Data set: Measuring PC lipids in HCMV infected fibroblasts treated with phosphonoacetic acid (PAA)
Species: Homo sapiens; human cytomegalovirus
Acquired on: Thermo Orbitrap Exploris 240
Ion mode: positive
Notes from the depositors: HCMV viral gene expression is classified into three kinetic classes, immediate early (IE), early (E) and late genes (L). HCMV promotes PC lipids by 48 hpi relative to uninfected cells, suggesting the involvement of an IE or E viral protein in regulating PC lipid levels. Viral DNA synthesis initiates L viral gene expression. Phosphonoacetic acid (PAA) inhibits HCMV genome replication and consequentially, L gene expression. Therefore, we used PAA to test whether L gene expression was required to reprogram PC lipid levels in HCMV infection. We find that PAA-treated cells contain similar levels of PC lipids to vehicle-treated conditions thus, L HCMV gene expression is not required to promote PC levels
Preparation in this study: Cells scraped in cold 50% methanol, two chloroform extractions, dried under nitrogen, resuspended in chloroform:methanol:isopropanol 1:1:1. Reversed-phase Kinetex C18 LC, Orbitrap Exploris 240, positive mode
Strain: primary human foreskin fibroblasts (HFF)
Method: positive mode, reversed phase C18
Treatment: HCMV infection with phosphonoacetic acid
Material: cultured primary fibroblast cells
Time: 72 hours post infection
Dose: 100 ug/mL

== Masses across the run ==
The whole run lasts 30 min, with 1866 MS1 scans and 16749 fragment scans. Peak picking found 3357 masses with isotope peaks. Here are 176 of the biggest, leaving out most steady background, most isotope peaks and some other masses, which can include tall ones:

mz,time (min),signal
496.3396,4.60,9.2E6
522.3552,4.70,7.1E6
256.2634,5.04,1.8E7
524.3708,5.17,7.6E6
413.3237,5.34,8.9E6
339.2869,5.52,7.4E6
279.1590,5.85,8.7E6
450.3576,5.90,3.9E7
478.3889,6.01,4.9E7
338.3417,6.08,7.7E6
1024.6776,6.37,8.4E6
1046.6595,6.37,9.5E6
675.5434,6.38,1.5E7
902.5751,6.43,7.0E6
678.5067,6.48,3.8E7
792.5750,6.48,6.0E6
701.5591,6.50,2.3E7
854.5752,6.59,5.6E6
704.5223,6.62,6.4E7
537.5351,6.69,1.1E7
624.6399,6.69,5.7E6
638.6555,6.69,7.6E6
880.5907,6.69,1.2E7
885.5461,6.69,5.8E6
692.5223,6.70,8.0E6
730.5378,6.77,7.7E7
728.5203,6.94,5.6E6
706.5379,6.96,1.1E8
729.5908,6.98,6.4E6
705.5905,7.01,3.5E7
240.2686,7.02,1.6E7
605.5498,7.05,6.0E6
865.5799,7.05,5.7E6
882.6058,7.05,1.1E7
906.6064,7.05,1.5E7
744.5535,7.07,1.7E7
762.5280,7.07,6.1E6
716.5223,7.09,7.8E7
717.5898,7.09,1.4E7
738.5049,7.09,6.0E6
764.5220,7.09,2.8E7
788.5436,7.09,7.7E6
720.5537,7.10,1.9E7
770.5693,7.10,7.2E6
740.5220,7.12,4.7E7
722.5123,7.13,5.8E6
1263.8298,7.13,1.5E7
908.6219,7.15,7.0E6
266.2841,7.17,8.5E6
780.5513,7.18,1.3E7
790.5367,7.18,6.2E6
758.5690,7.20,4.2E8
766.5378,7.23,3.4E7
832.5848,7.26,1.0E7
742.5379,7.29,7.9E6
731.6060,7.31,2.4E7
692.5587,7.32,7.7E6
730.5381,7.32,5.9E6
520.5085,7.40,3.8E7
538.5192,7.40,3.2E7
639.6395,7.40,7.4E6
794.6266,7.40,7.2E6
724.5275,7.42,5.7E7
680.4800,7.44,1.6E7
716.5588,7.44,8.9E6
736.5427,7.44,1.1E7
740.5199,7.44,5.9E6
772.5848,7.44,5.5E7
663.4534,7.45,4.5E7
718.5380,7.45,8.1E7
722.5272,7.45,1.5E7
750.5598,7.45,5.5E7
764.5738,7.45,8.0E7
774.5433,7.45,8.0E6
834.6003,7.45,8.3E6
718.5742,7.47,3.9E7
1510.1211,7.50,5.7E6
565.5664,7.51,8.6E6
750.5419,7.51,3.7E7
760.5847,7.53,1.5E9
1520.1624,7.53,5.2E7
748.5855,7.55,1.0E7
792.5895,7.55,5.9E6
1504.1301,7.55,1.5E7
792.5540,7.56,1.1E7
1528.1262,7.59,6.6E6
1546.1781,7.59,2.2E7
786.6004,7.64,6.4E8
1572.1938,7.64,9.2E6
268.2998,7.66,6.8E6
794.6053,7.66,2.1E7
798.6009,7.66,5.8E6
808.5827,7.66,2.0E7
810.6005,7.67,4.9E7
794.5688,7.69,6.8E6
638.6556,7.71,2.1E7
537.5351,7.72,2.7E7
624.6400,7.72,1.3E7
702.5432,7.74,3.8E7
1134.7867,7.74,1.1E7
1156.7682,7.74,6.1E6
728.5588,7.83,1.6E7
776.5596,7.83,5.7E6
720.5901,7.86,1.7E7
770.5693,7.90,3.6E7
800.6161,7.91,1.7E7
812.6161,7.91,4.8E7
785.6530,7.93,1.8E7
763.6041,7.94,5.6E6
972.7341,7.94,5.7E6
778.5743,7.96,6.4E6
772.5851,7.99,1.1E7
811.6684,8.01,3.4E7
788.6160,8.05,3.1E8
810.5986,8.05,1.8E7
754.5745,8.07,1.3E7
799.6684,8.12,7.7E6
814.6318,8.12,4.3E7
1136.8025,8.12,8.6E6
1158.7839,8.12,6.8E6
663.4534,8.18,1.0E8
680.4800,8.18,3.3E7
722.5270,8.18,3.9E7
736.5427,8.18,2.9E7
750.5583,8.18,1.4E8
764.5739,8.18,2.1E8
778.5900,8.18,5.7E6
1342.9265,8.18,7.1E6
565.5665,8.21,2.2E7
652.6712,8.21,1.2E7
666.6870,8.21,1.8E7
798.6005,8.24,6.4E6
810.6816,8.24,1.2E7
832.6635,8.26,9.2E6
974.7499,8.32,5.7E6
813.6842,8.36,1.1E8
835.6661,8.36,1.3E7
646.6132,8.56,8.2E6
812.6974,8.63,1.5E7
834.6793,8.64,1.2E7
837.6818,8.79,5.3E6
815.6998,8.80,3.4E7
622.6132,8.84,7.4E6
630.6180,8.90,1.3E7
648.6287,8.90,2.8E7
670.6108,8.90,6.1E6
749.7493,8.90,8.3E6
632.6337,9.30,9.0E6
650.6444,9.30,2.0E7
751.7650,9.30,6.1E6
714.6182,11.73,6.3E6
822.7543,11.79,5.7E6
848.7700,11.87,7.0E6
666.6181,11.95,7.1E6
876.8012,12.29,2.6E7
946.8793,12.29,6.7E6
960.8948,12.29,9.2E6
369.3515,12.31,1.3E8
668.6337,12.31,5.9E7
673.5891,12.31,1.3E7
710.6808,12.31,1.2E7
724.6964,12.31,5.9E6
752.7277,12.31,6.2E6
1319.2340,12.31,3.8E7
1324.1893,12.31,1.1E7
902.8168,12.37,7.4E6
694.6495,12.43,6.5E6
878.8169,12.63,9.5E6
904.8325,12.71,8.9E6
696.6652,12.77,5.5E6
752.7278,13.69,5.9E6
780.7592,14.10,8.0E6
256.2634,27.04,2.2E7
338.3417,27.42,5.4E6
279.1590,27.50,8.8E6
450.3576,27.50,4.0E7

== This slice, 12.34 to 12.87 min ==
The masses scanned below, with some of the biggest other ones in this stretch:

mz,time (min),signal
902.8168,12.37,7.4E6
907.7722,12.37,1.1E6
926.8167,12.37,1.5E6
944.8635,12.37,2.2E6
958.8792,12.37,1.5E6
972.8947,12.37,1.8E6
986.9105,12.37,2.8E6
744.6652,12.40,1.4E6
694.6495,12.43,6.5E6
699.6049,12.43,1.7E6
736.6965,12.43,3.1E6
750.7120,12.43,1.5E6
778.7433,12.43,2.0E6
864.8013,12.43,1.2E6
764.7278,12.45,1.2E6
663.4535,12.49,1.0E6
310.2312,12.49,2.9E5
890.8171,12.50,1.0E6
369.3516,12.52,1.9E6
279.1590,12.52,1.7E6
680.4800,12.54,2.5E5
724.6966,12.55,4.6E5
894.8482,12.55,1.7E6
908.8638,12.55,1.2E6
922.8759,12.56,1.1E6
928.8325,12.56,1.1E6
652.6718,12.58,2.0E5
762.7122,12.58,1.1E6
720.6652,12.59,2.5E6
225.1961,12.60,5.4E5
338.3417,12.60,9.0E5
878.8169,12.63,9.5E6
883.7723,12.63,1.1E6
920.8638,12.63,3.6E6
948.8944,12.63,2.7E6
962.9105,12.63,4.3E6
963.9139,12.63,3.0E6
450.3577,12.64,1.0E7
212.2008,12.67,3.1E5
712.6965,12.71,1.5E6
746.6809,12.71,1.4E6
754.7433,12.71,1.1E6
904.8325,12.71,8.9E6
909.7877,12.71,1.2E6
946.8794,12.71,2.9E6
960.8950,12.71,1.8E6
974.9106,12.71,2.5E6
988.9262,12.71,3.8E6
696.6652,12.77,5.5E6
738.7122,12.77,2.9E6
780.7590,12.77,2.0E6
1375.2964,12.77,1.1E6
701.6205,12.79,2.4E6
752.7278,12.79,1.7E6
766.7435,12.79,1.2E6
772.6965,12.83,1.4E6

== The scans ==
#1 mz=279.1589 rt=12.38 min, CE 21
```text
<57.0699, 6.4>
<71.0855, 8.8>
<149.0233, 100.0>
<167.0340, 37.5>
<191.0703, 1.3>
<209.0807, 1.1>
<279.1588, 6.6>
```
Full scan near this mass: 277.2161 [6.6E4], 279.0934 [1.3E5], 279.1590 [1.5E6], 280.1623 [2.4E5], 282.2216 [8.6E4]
Tentatively MEHP, CCCCC(CC)COC(=O)c1ccccc1C(=O)O (C16H22O4, [M+H]+). Confidence 0.67. Class: Benzene and substituted derivatives.
Peak formulas, by exact mass: 57.0699 C4H9+ | 71.0855 C5H11+ | 149.0233 C8H5O3+ (C8H18O lost) | 167.0340 C8H7O4+ (C8H16 lost) | 279.1588 precursor
Structure candidates for C16H22O4 [M+H]+, most likely first: MEHP, CCCCC(CC)COC(=O)c1ccccc1C(=O)O 67% | Octyl hydrogen phthalate, CCCCCCCCOC(=O)c1ccccc1C(=O)O 4% | something else 29%

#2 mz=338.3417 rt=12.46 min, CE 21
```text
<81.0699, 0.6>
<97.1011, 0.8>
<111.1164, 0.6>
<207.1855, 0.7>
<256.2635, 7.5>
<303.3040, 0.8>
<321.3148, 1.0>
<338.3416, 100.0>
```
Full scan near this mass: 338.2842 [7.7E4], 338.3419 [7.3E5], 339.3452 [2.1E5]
C22H44NO+; most likely C22H43NO as [M+H]+. No structure assigned. Confidence 0.87.
Peak formulas, by exact mass: 81.0699 C6H9+ | 97.1011 C7H13+ | 111.1164 C8H15+ | 256.2635 C16H34NO+ (C6H10 lost) | 303.3040 C22H39+ (H2O + NH3 lost) | 321.3148 C22H41O+ (NH3 lost) | 338.3416 precursor

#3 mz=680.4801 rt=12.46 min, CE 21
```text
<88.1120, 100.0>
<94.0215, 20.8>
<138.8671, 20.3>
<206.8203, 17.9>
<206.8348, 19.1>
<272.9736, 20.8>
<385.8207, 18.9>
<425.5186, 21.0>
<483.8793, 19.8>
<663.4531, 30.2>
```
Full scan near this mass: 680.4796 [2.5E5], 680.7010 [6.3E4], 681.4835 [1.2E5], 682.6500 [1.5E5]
Composition C42H67NO4P+; not identified further. This ion alone may not settle the call.

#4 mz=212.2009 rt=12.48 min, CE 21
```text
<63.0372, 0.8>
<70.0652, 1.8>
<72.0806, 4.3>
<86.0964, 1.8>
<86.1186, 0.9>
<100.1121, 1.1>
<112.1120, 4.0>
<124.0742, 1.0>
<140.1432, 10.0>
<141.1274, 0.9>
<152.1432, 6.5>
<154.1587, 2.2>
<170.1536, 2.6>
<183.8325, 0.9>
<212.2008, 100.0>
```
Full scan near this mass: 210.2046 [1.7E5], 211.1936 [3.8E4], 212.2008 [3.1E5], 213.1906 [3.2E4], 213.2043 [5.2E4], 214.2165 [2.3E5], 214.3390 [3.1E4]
Composition C13H26NO+; not identified further. Confidence 0.99.
Peak formulas, by exact mass: 70.0652 C4H8N+ (C9H18O lost) | 72.0806 C4H10N+ (C9H16O lost) | 86.0964 C5H12N+ (C8H14O lost) | 100.1121 C6H14N+ (C7H12O lost) | 112.1120 C7H14N+ (C6H12O lost) | 140.1432 C9H18N+ (C4H8O lost) | 141.1274 C9H17O+ (C4H9N lost) | 152.1432 C10H18N+ (C3H8O lost) | 154.1587 C10H20N+ (C3H6O lost) | 170.1536 C10H20NO+ (C3H6 lost) | 212.2008 precursor

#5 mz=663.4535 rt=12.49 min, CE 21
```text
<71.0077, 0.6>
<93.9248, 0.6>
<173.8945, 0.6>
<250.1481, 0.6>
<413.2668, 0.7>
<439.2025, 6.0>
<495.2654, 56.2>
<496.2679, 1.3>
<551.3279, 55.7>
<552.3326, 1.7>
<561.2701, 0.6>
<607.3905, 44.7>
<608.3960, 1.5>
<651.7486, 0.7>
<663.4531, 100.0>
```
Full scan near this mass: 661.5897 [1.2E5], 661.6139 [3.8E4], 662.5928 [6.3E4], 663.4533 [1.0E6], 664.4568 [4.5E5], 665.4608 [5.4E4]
Likely Tris(2,4-di-tert-butylphenyl)phosphate, CC(C)(C)c1ccc(OP(=O)(Oc2ccc(C(C)(C)C)cc2C(C)(C)C)Oc2ccc(C(C)(C)C)cc2C(C)(C)C)c(C(C)(C)C)c1 (C42H63O4P, [M+H]+). Confidence 0.81. Class: Organic phosphoric acids and derivatives.
Peak formulas, by exact mass: 439.2025 C26H32O4P+ | 495.2654 C30H40O4P+ (C12H24 lost) | 551.3279 C34H48O4P+ (C8H16 lost) | 607.3905 C38H56O4P+ (C4H8 lost) | 663.4531 precursor
Structure candidates for C42H63O4P [M+H]+, most likely first: Tris(2,4-di-tert-butylphenyl)phosphate, CC(C)(C)c1ccc(OP(=O)(Oc2ccc(C(C)(C)C)cc2C(C)(C)C)Oc2ccc(C(C)(C)C)cc2C(C)(C)C)c(C(C)(C)C)c1 81% | something else 19%

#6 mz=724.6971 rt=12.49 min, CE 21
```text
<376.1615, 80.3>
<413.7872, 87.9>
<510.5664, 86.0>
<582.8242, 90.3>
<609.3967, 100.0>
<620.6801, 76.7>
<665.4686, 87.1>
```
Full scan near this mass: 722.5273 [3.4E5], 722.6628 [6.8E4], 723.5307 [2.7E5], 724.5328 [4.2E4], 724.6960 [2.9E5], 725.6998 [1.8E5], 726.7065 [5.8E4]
Tentative composition C49H90NO2+. A better scan would help confirm this. Much of the strong signal is not assigned to this ion.

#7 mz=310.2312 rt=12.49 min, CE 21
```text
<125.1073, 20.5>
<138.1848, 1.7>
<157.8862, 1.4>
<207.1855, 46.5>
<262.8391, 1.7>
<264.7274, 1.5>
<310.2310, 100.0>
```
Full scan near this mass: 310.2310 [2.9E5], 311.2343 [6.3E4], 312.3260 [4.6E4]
Tentative composition C17H32N3S+. A better scan would help confirm this. Confidence 0.81.
Peak formulas, by exact mass: 125.1073 C7H13N2+ (C10H19NS lost) | 207.1855 C13H23N2+ (C4H9NS lost) | 310.2310 precursor
Structure candidates for C17H31N3S [M+H]+, most likely first: N,N'-dicyclohexylthiomorpholine-4-carboximidamide, C1CCC(N=C(NC2CCCCC2)N2CCSCC2)CC1 20% | something else 80%

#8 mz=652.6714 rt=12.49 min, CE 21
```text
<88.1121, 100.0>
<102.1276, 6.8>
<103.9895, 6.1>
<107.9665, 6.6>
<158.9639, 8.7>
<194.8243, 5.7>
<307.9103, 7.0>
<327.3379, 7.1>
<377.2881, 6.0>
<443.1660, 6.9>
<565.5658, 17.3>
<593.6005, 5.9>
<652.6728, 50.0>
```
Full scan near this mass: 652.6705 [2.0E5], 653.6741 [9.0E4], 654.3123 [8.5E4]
Candidate ion formulas, none certain: C41H86N3O2+, score 0.22.

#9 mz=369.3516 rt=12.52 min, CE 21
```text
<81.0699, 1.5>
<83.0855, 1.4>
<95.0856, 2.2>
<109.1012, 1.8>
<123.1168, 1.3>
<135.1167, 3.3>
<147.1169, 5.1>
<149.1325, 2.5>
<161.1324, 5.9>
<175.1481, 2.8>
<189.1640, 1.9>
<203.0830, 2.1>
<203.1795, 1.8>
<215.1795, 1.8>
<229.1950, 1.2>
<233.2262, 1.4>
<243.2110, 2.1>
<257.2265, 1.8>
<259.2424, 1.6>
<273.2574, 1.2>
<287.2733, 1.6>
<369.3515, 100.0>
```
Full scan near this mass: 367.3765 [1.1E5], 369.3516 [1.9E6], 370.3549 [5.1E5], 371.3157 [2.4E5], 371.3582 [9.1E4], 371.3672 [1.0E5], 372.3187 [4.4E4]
Composition C27H45+; not identified further. Confidence 1.00. Class: Steroids and steroid derivatives.
Peak formulas, by exact mass: 81.0699 C6H9+ | 83.0855 C6H11+ | 95.0856 C7H11+ | 109.1012 C8H13+ | 123.1168 C9H15+ | 135.1167 C10H15+ | 147.1169 C11H15+ | 149.1325 C11H17+ | 161.1324 C12H17+ | 175.1481 C13H19+ (C14H26 lost) | 189.1640 C14H21+ (C13H24 lost) | 203.1795 C15H23+ (C12H22 lost) | 215.1795 C16H23+ (C11H22 lost) | 229.1950 C17H25+ (C10H20 lost) | 233.2262 C17H29+ (C10H16 lost) | 243.2110 C18H27+ (C9H18 lost) | 257.2265 C19H29+ (C8H16 lost) | 259.2424 C19H31+ (C8H14 lost) | 273.2574 C20H33+ (C7H12 lost) | 287.2733 C21H35+ (C6H10 lost) | 369.3515 precursor

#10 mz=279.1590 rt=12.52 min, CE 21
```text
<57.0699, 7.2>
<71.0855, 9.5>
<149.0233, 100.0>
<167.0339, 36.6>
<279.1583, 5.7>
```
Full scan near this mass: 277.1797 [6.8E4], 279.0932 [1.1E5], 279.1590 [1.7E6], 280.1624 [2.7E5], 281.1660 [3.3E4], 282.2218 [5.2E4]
Tentatively MEHP, CCCCC(CC)COC(=O)c1ccccc1C(=O)O (C16H22O4, [M+H]+). Confidence 0.67.
Peak formulas, by exact mass: 57.0699 C4H9+ | 71.0855 C5H11+ | 149.0233 C8H5O3+ (C8H18O lost) | 167.0339 C8H7O4+ (C8H16 lost) | 279.1583 precursor
Structure candidates for C16H22O4 [M+H]+, most likely first: MEHP, CCCCC(CC)COC(=O)c1ccccc1C(=O)O 67% | Octyl hydrogen phthalate, CCCCCCCCOC(=O)c1ccccc1C(=O)O 4% | something else 29%

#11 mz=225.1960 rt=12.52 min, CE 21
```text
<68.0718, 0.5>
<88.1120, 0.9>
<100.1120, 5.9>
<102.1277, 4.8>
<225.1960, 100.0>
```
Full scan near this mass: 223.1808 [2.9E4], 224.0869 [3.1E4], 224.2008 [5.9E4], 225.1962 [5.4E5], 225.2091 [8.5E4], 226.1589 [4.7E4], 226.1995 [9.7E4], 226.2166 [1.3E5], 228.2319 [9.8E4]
C13H24N2O, seen as [M+H]+; assigned to Dicyclohexylurea, O=C(NC1CCCCC1)NC1CCCCC1. Confidence 0.92. Class: Organic carbonic acids and derivatives.
Peak formulas, by exact mass: 88.1120 C5H14N+ (C8H11NO lost) | 100.1120 C6H14N+ (*NC1CCCCC1) | 102.1277 C6H16N+ (C7H9NO lost) | 225.1960 precursor
Structure candidates for C13H24N2O [M+H]+, most likely first: Dicyclohexylurea, O=C(NC1CCCCC1)NC1CCCCC1 92% | something else 8%

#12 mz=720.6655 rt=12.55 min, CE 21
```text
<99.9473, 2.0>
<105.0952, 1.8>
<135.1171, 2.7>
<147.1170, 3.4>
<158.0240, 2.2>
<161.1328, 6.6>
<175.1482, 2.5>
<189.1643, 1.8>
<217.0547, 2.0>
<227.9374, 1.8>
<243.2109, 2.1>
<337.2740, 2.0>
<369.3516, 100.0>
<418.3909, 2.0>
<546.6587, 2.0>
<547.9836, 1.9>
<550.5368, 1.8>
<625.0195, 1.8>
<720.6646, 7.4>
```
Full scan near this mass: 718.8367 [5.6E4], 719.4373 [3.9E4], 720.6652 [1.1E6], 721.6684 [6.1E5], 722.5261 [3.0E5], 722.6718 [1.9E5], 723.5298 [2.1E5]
cholesteryl ester; CE 22:3; C49H82O2; [M+NH4]+.
Peak formulas, by exact mass: 161.1328 C12H17+ | 369.3516 C27H45+ | 720.6646 precursor

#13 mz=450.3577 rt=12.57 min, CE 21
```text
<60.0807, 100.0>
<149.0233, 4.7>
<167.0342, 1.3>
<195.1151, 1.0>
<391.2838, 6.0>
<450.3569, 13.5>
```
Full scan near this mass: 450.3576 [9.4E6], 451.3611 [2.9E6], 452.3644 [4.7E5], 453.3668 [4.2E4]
Composition C27H48NO4+; not identified further. Confidence 0.97.
Peak formulas, by exact mass: 60.0807 C3H10N+ | 149.0233 C8H5O3+ | 391.2838 C24H39O4+ (C3H9N lost) | 450.3569 precursor

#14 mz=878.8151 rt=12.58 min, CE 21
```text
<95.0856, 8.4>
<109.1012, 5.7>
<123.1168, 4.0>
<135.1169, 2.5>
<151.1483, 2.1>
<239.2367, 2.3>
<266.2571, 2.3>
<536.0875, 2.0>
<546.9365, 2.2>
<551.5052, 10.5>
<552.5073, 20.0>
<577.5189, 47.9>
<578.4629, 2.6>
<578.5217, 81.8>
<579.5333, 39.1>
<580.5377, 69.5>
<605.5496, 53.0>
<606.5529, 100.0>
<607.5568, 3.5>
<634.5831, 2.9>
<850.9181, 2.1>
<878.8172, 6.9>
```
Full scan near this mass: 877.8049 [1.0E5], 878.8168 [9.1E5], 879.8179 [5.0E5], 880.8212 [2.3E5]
Level 3: TG 52:1 | C55H104O6 | [M+NH4]+.
Peak formulas, by exact mass: 95.0856 C7H11+ | 109.1012 C8H13+ | 123.1168 C9H15+ | 577.5189 C37H69O4+ | 579.5333 C37H71O4+ | 605.5496 C39H73O4+ | 878.8172 precursor

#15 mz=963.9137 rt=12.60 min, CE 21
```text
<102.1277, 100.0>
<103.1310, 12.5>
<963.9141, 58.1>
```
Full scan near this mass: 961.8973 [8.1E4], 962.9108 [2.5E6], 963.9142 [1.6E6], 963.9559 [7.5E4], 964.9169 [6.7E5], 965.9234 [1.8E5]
Tentative composition C61H120NO6+. What was isolated is the M+1 isotope of that ion. Confidence 0.80.

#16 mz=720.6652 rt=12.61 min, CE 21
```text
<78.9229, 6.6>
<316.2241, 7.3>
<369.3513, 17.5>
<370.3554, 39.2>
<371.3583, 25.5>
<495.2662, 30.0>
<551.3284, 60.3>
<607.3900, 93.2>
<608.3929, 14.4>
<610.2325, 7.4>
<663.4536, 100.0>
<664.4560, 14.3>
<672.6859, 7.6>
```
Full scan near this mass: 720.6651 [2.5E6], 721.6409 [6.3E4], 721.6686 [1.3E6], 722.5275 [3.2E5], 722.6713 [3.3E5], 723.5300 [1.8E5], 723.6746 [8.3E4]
Tentative composition C49H86NO2+. A better scan would help confirm this. Much of the strong signal is not assigned to this ion.

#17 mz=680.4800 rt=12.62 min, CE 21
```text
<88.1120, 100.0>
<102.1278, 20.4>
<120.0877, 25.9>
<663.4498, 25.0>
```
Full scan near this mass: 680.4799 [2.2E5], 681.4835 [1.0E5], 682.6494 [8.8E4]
Composition C42H67NO4P+; not identified further. This ion alone may not settle the call. Confidence 0.93.

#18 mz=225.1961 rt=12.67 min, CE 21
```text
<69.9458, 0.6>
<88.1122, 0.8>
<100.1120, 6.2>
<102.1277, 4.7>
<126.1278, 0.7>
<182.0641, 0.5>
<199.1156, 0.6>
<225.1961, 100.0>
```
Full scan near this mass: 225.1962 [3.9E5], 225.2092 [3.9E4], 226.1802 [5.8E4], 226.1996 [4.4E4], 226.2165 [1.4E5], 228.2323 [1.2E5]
C13H24N2O, seen as [M+H]+; assigned to Dicyclohexylurea, O=C(NC1CCCCC1)NC1CCCCC1. Confidence 0.91. Class: Organic carbonic acids and derivatives.
Peak formulas, by exact mass: 88.1122 C5H14N+ (C8H11NO lost) | 100.1120 C6H14N+ (*NC1CCCCC1) | 102.1277 C6H16N+ (C7H9NO lost) | 126.1278 C8H16N+ (C5H9NO lost) | 225.1961 precursor
Structure candidates for C13H24N2O [M+H]+, most likely first: Dicyclohexylurea, O=C(NC1CCCCC1)NC1CCCCC1 91% | something else 9%

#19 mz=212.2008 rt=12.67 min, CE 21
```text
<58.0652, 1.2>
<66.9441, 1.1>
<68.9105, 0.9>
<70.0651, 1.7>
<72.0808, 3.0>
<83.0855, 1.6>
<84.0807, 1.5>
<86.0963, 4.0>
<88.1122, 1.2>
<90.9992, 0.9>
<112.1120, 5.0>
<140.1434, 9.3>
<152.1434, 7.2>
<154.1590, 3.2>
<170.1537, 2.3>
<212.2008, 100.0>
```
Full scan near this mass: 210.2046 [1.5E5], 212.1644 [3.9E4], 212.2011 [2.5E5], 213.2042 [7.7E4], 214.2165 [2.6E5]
Composition C13H26NO+; not identified further. Confidence 0.99.
Peak formulas, by exact mass: 58.0652 C3H8N+ (C10H18O lost) | 70.0651 C4H8N+ (C9H18O lost) | 72.0808 C4H10N+ (C9H16O lost) | 83.0855 C6H11+ (C7H15NO lost) | 84.0807 C5H10N+ (C8H16O lost) | 86.0963 C5H12N+ (C8H14O lost) | 88.1122 C5H14N+ (C8H12O lost) | 112.1120 C7H14N+ (C6H12O lost) | 140.1434 C9H18N+ (C4H8O lost) | 152.1434 C10H18N+ (C3H8O lost) | 154.1590 C10H20N+ (C3H6O lost) | 170.1537 C10H20NO+ (C3H6 lost) | 212.2008 precursor

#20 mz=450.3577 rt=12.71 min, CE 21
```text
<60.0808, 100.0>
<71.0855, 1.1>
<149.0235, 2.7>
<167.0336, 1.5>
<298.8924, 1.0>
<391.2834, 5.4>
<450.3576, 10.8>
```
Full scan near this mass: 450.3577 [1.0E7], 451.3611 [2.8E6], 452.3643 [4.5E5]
Composition C27H48NO4+; not identified further. Confidence 0.97.
Peak formulas, by exact mass: 60.0808 C3H10N+ | 391.2834 C24H39O4+ (C3H9N lost) | 450.3576 precursor

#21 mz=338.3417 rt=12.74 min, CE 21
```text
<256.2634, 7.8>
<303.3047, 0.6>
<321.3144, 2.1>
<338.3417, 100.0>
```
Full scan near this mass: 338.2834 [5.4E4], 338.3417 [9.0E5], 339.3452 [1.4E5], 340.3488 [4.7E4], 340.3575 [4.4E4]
Composition C22H44NO+; not identified further. Confidence 0.97.
Peak formulas, by exact mass: 256.2634 C16H34NO+ (C6H10 lost) | 303.3047 C22H39+ (H2O + NH3 lost) | 321.3144 C22H41O+ (NH3 lost) | 338.3417 precursor

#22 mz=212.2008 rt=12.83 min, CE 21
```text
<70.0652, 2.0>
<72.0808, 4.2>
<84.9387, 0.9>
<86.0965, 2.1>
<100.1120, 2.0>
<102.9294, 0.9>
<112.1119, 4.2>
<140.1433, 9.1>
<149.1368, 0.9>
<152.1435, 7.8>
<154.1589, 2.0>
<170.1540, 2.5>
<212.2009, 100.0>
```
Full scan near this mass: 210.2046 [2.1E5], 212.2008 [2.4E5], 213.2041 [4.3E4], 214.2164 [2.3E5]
Composition C13H26NO+; not identified further. Confidence 0.99.
Peak formulas, by exact mass: 70.0652 C4H8N+ (C9H18O lost) | 72.0808 C4H10N+ (C9H16O lost) | 86.0965 C5H12N+ (C8H14O lost) | 100.1120 C6H14N+ (C7H12O lost) | 112.1119 C7H14N+ (C6H12O lost) | 140.1433 C9H18N+ (C4H8O lost) | 152.1435 C10H18N+ (C3H8O lost) | 154.1589 C10H20N+ (C3H6O lost) | 170.1540 C10H20NO+ (C3H6 lost) | 212.2009 precursor

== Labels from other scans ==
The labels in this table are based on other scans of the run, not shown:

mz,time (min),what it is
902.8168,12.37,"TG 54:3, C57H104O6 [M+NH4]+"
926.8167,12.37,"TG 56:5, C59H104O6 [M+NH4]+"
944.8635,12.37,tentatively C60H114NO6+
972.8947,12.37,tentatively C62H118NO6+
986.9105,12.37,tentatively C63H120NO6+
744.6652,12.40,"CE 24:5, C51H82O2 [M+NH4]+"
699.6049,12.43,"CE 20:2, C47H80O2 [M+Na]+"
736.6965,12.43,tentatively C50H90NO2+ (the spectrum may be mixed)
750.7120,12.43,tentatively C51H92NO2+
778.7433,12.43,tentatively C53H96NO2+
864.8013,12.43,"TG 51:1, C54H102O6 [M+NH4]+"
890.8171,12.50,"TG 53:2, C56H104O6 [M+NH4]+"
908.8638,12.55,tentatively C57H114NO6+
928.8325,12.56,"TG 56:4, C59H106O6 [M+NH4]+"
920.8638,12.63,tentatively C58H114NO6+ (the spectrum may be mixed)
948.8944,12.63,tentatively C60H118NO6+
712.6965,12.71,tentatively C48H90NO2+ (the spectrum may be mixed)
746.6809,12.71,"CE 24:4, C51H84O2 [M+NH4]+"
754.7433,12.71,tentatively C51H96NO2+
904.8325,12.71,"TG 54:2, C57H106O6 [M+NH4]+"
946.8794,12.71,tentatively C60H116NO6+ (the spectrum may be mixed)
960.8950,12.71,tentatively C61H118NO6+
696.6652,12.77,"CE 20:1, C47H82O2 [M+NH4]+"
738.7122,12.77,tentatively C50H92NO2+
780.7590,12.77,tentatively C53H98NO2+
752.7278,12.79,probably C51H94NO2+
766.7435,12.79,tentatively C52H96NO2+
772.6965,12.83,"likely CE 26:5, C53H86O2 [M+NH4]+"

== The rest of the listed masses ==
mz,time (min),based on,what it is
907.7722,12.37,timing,probably [M+Na]+ of the molecule that gives 902.8168 (TG 54:3)
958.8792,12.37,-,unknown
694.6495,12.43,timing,probably [M+NH4]+ of the molecule that gives 699.6049 (CE 20:2)
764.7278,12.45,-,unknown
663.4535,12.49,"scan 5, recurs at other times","likely Tris(2,4-di-tert-butylphenyl)phosphate, C42H63O4P [M+H]+, usually a lab contaminant (perhaps background, or a peak's tail)"
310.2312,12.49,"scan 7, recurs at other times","tentatively C17H32N3S+ (perhaps background, or a peak's tail)"
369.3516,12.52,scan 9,C27H45+
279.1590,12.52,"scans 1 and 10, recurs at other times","tentatively MEHP, C16H22O4 [M+H]+, usually a lab contaminant (perhaps background, or a peak's tail)"
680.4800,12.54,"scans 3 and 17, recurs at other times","probably C42H67NO4P+ (perhaps background, or a peak's tail)"
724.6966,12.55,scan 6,tentatively C49H90NO2+ (the spectrum may be mixed)
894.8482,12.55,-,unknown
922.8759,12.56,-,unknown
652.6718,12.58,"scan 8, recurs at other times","unknown (perhaps background, or a peak's tail)"
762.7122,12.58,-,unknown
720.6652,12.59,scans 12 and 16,"CE 22:3, C49H82O2 [M+NH4]+"
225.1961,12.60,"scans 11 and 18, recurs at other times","Dicyclohexylurea, C13H24N2O [M+H]+, usually a lab contaminant (perhaps background, or a peak's tail)"
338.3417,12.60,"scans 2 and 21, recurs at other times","probably C22H43NO [M+H]+ (perhaps background, or a peak's tail)"
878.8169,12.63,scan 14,"TG 52:1, C55H104O6 [M+NH4]+"
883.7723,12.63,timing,probably [M+Na]+ of the molecule that gives 878.8169 (TG 52:1)
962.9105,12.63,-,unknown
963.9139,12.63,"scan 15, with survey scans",probably an isotope peak of 962.9105
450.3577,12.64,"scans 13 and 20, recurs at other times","C27H48NO4+ (perhaps background, or a peak's tail)"
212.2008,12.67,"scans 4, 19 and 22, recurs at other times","C13H26NO+ (perhaps background, or a peak's tail)"
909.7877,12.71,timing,probably [M+Na]+ of the molecule that gives 904.8325 (TG 54:2)
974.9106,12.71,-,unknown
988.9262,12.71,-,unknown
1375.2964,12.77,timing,probably [2M+NH4]+ of the molecule that gives 696.6652 (CE 20:1)
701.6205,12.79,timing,probably [M+Na]+ of the molecule that gives 696.6652 (CE 20:1)

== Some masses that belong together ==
- At 12.37 min, 2 masses probably come from one molecule, TG 54:3 (C57H104O6): 902.8168 [M+NH4]+ and 907.7722 [M+Na]+.
- At 12.43 min, 2 masses probably come from one molecule, CE 20:2 (C47H80O2): 699.6049 [M+Na]+ and 694.6495 [M+NH4]+.
- At 12.63 min, 2 masses probably come from one molecule, TG 52:1 (C55H104O6): 878.8169 [M+NH4]+ and 883.7723 [M+Na]+.
- At 12.71 min, 2 masses probably come from one molecule, TG 54:2 (C57H106O6): 904.8325 [M+NH4]+ and 909.7877 [M+Na]+.
- At 12.77 min, 3 masses probably come from one molecule, CE 20:1 (C47H82O2): 696.6652 [M+NH4]+, 701.6205 [M+Na]+ and 1375.2964 [2M+NH4]+.